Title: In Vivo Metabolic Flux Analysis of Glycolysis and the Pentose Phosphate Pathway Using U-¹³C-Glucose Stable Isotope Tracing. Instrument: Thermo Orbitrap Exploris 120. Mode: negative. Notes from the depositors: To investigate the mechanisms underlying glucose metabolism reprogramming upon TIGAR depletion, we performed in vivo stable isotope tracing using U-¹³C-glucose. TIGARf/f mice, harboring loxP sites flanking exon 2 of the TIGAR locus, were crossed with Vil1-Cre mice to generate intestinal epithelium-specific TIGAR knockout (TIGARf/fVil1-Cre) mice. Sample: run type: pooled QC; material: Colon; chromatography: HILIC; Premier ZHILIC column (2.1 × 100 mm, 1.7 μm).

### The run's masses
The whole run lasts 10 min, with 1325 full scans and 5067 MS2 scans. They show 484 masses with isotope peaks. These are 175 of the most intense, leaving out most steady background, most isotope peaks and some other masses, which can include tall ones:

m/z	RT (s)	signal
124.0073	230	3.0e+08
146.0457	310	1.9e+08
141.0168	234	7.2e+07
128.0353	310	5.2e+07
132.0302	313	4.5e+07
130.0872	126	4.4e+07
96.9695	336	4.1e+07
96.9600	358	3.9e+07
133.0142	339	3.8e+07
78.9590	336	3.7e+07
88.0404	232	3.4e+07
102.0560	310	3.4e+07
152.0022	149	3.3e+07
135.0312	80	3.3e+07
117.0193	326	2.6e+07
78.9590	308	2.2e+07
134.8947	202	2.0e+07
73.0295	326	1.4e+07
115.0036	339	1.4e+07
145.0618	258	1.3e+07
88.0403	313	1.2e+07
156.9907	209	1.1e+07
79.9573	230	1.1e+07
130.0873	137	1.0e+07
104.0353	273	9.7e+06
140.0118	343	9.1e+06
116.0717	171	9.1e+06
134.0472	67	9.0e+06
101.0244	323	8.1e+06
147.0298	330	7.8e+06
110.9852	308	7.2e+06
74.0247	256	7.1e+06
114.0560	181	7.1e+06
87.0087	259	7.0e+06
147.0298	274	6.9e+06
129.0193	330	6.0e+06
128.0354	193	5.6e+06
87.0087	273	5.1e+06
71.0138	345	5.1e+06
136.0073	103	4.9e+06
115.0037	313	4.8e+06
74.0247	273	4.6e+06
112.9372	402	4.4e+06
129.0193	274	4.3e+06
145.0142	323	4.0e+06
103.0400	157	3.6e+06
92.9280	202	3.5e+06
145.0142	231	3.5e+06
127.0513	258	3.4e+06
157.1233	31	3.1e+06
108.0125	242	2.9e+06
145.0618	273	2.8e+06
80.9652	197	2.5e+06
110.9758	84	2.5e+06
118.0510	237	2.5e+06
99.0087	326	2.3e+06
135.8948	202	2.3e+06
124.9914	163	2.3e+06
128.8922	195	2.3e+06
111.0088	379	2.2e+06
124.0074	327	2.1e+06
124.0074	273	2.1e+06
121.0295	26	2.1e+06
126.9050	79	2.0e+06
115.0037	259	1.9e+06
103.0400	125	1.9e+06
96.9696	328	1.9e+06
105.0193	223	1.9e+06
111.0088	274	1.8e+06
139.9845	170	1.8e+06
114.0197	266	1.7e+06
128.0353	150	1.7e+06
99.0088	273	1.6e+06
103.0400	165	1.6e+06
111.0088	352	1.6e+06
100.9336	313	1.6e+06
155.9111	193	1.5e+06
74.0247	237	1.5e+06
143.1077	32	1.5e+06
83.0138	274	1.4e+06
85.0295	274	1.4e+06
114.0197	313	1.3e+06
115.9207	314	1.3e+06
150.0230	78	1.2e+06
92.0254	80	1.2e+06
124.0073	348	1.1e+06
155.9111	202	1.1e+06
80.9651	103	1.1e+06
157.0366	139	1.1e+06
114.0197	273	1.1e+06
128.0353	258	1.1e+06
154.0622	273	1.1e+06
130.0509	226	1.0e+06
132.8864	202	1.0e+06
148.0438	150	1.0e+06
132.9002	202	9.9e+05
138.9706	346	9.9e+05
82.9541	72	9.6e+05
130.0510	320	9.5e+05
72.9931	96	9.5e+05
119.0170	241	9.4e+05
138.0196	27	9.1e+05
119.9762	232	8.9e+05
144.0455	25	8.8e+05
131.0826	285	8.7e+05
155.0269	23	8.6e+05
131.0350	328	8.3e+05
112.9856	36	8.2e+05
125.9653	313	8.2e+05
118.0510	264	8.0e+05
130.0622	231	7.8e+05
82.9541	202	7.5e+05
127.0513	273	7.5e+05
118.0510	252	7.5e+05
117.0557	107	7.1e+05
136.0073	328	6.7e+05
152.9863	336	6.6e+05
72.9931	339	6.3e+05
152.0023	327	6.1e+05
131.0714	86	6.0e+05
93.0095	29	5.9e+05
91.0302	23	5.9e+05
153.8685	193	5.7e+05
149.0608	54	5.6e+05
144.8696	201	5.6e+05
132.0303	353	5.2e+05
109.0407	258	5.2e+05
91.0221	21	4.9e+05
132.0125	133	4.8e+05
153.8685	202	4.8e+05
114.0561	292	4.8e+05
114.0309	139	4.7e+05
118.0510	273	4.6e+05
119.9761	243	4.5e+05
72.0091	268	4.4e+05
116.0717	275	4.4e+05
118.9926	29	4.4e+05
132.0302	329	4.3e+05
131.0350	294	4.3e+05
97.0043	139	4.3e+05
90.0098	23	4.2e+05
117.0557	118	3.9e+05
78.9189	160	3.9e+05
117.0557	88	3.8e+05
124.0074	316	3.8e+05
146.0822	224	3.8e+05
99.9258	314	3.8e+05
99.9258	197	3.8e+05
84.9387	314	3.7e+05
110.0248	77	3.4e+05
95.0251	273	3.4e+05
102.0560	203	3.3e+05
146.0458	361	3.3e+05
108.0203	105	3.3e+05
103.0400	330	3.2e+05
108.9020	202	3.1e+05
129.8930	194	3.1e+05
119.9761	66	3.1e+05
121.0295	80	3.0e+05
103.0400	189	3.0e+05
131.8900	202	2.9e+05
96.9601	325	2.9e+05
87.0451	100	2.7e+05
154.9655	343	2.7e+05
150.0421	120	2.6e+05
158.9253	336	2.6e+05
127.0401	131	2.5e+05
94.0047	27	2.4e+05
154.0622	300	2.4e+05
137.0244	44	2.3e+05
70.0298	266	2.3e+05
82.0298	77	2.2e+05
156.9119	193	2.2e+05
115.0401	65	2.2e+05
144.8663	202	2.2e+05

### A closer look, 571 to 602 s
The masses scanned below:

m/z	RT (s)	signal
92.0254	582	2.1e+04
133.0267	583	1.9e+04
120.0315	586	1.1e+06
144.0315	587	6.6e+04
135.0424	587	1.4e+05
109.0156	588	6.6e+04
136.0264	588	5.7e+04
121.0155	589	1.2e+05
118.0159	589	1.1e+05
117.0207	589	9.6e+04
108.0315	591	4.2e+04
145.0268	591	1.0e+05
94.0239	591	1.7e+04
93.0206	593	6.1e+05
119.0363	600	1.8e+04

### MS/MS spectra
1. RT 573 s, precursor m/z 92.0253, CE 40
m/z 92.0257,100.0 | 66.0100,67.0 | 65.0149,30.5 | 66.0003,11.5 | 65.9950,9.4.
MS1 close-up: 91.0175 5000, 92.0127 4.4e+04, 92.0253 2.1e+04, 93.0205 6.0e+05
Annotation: Ion C4H2N3-, likely [M-H]- of C4H3N3; structure open. The spectrum may be mixed.
Assigned peaks:
  65.0149: C3HN2-
  92.0257: C4H2N3- (precursor)

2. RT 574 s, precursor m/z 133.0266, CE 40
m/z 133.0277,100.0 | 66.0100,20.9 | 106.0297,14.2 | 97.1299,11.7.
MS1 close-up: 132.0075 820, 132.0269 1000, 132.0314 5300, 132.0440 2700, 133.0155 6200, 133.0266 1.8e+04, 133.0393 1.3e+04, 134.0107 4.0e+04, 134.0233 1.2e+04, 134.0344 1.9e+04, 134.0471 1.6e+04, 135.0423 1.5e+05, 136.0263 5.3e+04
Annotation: The ion is C4HN6-. Possibly formed in the source. The spectrum may be mixed.

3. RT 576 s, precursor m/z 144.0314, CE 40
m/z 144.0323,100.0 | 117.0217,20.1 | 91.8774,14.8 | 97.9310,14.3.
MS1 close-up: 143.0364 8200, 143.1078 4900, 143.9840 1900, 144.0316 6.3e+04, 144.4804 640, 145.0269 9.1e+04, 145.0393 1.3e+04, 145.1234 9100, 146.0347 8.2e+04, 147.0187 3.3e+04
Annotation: The ion is C6H2N5-. A better scan would help confirm this.

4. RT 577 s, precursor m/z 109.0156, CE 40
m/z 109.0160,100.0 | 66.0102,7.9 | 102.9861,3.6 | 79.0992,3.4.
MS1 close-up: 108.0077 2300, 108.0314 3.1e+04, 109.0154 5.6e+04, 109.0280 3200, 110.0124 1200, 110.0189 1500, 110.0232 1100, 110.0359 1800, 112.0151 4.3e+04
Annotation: Tentative composition C3HN4O-.

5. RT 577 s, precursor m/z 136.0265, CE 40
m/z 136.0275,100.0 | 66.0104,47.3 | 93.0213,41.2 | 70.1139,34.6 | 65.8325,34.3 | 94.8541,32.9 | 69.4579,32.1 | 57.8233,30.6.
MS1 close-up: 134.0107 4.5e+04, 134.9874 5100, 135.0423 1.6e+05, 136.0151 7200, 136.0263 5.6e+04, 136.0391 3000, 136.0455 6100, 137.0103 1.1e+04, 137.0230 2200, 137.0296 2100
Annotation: The ion is C4H2N5O-.

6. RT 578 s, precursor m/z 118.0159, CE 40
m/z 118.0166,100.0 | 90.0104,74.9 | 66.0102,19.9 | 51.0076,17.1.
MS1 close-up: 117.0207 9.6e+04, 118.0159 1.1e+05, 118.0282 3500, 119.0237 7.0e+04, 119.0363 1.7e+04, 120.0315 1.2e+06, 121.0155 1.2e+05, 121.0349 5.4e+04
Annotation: The ion is C4N5-.

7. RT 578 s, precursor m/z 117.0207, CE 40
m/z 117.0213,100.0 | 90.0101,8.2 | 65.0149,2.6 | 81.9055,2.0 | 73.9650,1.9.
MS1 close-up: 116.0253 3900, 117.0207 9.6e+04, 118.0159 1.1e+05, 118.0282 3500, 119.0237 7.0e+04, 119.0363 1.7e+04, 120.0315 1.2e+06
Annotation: The ion is C5HN4-.
Assigned peaks:
  90.0101: C4N3-
  117.0213: C5HN4- (precursor)

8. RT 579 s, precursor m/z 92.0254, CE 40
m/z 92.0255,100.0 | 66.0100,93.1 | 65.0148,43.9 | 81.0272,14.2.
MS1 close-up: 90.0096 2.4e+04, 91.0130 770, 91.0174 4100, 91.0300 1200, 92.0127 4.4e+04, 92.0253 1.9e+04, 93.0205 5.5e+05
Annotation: Ion C4H2N3-, likely [M-H]- of C4H3N3; structure open.
Assigned peaks:
  65.0148: C3HN2-
  92.0255: C4H2N3- (precursor)

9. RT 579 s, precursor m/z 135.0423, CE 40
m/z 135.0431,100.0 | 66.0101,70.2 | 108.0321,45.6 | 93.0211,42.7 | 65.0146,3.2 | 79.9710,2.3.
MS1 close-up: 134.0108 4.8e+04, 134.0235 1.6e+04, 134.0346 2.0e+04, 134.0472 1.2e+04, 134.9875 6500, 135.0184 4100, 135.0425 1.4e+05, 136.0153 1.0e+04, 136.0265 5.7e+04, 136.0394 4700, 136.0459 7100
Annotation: Ion C4H3N6-, likely [M-H]- of C4H4N6; structure open.
Possible structures for C4H4N6 [M-H]- (probability):
  8% [1,2,4]triazolo[1,5-a][1,3,5]triazin-7-amine, Nc1ncnc2ncnn12
  4% 4,6-diamino-1,3,5-triazine-2-carbonitrile, N#Cc1nc(N)nc(N)n1
  88% none of these

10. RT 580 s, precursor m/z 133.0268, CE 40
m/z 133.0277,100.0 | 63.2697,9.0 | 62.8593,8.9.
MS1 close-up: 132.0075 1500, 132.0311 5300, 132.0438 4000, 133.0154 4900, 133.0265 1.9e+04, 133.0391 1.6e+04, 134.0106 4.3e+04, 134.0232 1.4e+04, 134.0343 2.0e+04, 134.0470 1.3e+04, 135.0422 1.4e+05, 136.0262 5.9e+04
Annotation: Tentative composition C4HN6-. A better scan would help confirm this. The spectrum may be mixed.

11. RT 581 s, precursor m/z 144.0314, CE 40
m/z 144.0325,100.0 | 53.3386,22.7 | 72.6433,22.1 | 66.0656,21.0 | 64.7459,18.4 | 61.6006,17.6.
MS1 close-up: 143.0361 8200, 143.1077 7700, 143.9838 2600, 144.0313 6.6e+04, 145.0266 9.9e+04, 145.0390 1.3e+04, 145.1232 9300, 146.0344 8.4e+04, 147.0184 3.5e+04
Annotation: The ion is C6H2N5-. A better scan would help confirm this. Some main peaks are unassigned, so the spectrum may be mixed.

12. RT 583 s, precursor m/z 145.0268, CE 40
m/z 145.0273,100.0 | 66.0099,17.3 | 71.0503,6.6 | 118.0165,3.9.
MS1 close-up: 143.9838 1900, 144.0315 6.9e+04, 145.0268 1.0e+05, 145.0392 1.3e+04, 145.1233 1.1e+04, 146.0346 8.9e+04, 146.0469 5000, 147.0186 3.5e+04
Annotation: Ion C5HN6-, likely [M-H]- of C5H2N6; structure open.

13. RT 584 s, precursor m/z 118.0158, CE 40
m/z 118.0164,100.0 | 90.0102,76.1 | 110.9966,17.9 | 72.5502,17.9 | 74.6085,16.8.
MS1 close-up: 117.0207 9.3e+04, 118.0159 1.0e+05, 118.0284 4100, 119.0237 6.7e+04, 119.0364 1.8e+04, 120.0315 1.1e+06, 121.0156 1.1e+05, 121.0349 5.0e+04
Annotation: The ion is C4N5-. A better scan would help confirm this.

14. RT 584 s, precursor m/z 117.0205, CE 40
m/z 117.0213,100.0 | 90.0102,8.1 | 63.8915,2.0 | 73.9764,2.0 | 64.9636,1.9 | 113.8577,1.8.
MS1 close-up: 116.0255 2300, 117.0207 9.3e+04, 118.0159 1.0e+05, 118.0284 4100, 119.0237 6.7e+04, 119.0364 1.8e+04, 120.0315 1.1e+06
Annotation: Tentative composition C5HN4-.
Assigned peaks:
  90.0102: C4N3-
  117.0213: C5HN4- (precursor)

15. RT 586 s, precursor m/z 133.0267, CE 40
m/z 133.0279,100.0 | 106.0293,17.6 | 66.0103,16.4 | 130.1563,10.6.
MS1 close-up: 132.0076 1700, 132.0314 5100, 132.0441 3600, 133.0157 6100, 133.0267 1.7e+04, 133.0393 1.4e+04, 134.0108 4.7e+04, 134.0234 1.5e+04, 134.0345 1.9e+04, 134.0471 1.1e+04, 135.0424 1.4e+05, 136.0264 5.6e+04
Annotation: The ion is C4HN6-. Possibly formed in the source. The spectrum may be mixed.

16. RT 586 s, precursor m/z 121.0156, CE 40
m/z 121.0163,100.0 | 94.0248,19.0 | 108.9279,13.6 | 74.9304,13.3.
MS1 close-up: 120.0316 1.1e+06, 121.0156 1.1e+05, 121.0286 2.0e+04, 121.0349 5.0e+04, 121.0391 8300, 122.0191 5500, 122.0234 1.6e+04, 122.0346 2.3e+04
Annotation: Tentative composition C4HN4O-. A better scan would help confirm this.

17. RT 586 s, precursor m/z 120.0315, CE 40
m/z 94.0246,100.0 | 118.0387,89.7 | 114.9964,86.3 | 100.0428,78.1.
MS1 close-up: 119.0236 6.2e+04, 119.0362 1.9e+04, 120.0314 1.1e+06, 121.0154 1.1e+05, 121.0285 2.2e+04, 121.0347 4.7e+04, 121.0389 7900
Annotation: Tentative composition C4H2N5-. A better scan would help confirm this. Some main peaks are unassigned, so the spectrum may be mixed.

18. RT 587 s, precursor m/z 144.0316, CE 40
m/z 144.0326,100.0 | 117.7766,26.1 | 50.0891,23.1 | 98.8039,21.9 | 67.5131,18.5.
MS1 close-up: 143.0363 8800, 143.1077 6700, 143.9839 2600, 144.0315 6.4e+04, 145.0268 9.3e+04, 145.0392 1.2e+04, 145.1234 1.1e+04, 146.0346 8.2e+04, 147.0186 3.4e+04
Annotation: The ion is C6H2N5-. A better scan would help confirm this.

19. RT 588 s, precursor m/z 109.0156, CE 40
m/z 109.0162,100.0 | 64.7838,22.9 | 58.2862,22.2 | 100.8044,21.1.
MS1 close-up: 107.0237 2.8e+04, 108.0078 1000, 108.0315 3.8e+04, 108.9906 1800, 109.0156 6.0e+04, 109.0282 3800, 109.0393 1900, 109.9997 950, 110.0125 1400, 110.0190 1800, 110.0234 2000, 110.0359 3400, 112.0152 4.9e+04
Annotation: The ion is C3HN4O-. A better scan would help confirm this.

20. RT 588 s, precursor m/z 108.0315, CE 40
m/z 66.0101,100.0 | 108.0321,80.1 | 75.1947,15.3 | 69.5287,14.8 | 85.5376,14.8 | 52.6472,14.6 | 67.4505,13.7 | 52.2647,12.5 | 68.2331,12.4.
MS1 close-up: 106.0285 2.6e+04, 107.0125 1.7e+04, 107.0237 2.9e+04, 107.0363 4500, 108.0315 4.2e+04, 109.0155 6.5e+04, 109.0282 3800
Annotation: The ion is C3H2N5-. Possibly formed in the source.

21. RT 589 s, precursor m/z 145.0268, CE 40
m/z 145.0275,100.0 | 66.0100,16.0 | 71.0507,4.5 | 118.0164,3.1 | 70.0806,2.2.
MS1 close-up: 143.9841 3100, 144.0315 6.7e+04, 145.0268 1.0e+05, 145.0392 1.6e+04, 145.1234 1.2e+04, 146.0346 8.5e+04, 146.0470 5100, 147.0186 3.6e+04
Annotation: Ion C5HN6-, likely [M-H]- of C5H2N6; structure open.

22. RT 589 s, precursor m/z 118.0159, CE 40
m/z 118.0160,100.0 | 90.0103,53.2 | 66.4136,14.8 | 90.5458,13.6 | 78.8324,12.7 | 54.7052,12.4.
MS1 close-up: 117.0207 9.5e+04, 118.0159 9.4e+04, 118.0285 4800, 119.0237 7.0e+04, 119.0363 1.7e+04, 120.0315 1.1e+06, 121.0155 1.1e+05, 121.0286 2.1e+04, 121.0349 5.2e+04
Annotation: The ion is C4N5-. A better scan would help confirm this.

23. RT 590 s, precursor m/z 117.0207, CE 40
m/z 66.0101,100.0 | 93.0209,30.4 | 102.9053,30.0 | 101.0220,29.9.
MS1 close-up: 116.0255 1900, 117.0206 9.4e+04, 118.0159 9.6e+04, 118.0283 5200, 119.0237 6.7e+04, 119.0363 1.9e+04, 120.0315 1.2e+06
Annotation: Tentative composition C5HN4-.

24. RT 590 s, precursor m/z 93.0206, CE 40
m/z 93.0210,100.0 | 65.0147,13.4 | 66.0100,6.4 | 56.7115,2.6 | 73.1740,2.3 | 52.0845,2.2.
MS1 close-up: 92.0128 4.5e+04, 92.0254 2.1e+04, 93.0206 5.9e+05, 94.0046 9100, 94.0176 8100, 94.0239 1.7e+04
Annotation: Ion C3HN4-, likely [M-H]- of C3H2N4; structure open.

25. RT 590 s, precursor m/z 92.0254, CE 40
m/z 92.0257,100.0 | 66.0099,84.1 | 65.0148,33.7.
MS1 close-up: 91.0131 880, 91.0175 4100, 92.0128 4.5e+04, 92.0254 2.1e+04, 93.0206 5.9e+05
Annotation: Ion C4H2N3-, likely [M-H]- of C4H3N3; structure open. The spectrum may be mixed.
Assigned peaks:
  65.0148: C3HN2-
  92.0257: C4H2N3- (precursor)

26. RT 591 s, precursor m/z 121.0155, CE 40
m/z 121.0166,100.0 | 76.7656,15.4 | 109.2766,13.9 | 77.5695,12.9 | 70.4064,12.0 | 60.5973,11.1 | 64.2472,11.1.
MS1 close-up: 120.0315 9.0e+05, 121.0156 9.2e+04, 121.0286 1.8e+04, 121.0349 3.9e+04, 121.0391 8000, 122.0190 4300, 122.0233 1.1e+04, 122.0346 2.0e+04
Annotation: Tentative composition C4HN4O-. A better scan would help confirm this.

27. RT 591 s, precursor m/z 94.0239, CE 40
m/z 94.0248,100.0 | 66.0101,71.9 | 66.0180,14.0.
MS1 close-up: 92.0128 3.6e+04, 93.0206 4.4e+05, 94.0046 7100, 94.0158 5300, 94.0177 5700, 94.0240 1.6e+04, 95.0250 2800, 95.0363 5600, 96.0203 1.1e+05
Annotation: Ion C3HN4-, likely [M-H]- of C3H2N4; structure open. What was isolated is the M+1 isotope of that ion. The spectrum may be mixed.

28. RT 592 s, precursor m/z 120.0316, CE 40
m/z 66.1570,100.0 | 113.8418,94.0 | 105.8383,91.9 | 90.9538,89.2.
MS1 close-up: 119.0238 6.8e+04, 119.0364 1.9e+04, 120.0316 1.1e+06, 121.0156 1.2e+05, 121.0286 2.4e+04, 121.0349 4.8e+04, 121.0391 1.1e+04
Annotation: The ion is C4H2N5-. A better scan would help confirm this. Some main peaks are unassigned, so the spectrum may be mixed.

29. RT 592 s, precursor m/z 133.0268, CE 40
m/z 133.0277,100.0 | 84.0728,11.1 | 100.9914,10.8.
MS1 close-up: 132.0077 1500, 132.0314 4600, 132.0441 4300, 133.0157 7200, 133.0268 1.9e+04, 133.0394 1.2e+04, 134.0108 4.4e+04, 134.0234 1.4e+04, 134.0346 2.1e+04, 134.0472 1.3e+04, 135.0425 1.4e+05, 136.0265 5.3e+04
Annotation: Tentative composition C4HN6-. Possibly formed in the source. The spectrum may be mixed.

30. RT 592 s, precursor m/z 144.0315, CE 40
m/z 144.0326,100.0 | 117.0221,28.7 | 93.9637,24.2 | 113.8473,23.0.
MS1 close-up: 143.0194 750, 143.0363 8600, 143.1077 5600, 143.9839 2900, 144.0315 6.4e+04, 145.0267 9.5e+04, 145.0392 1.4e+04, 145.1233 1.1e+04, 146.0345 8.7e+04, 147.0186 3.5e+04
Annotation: The ion is C6H2N5-. A better scan would help confirm this.

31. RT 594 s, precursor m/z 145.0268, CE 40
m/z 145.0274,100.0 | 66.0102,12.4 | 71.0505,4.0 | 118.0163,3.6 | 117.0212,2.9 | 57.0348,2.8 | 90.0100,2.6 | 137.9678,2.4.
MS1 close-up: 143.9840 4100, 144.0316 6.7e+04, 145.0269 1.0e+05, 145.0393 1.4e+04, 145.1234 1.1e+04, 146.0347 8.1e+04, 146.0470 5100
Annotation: Ion C5HN6-, likely [M-H]- of C5H2N6; structure open.

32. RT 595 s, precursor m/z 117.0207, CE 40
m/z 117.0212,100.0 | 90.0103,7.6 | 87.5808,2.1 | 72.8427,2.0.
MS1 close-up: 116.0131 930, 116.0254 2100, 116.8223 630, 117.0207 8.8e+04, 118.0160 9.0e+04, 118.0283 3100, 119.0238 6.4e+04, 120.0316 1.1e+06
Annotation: The ion is C5HN4-. A better scan would help confirm this.
Assigned peaks:
  90.0103: C4N3-
  117.0212: C5HN4- (precursor)

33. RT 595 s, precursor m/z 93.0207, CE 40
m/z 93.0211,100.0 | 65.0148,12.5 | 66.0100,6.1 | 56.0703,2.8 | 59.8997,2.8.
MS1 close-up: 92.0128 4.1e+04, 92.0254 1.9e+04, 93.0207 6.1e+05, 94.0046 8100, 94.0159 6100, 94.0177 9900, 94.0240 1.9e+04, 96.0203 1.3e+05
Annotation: Ion C3HN4-, likely [M-H]- of C3H2N4; structure open.

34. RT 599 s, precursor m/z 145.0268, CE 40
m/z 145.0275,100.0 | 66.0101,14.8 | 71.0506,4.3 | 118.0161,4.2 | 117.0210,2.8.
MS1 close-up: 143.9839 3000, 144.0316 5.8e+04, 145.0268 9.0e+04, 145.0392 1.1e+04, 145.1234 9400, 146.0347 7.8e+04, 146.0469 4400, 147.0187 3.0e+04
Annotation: Ion C5HN6-, likely [M-H]- of C5H2N6; structure open.

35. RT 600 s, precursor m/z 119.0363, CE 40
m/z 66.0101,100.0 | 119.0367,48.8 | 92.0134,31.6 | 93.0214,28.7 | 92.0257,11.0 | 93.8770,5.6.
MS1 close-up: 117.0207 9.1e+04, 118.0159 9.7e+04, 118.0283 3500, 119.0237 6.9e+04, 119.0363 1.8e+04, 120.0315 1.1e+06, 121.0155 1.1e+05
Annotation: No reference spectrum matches. No confident formula. Low-mass fragments fit 92.0257 C4H2N3-. The spectrum may be mixed.

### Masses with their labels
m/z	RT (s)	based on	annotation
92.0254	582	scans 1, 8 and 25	probably C4H3N3 [M-H]- (the spectrum may be mixed)
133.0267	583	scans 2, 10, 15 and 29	probably C4HN6- (the spectrum may be mixed)
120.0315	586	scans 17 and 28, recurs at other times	tentatively C4H2N5- (the spectrum may be mixed) (perhaps background, or a peak's tail)
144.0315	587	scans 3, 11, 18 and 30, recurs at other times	probably C6H2N5- (perhaps background, or a peak's tail)
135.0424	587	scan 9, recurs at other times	probably C4H4N6 [M-H]- (perhaps background, or a peak's tail)
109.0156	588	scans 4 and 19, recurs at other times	tentatively C3HN4O- (perhaps background, or a peak's tail)
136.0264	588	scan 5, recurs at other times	probably C4H2N5O- (perhaps background, or a peak's tail)
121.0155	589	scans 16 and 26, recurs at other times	tentatively C4HN4O- (perhaps background, or a peak's tail)
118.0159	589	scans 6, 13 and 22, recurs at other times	probably C4N5- (perhaps background, or a peak's tail)
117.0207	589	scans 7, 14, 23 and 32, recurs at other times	C5HN4- (perhaps background, or a peak's tail)
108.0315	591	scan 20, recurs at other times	probably C3H2N5- (perhaps background, or a peak's tail)
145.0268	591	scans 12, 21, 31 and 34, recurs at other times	probably C5H2N6 [M-H]- (perhaps background, or a peak's tail)
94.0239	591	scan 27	perhaps an isotope peak of C3HN4-
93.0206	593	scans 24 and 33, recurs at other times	probably C3H2N4 [M-H]- (perhaps background, or a peak's tail)
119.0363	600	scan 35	unknown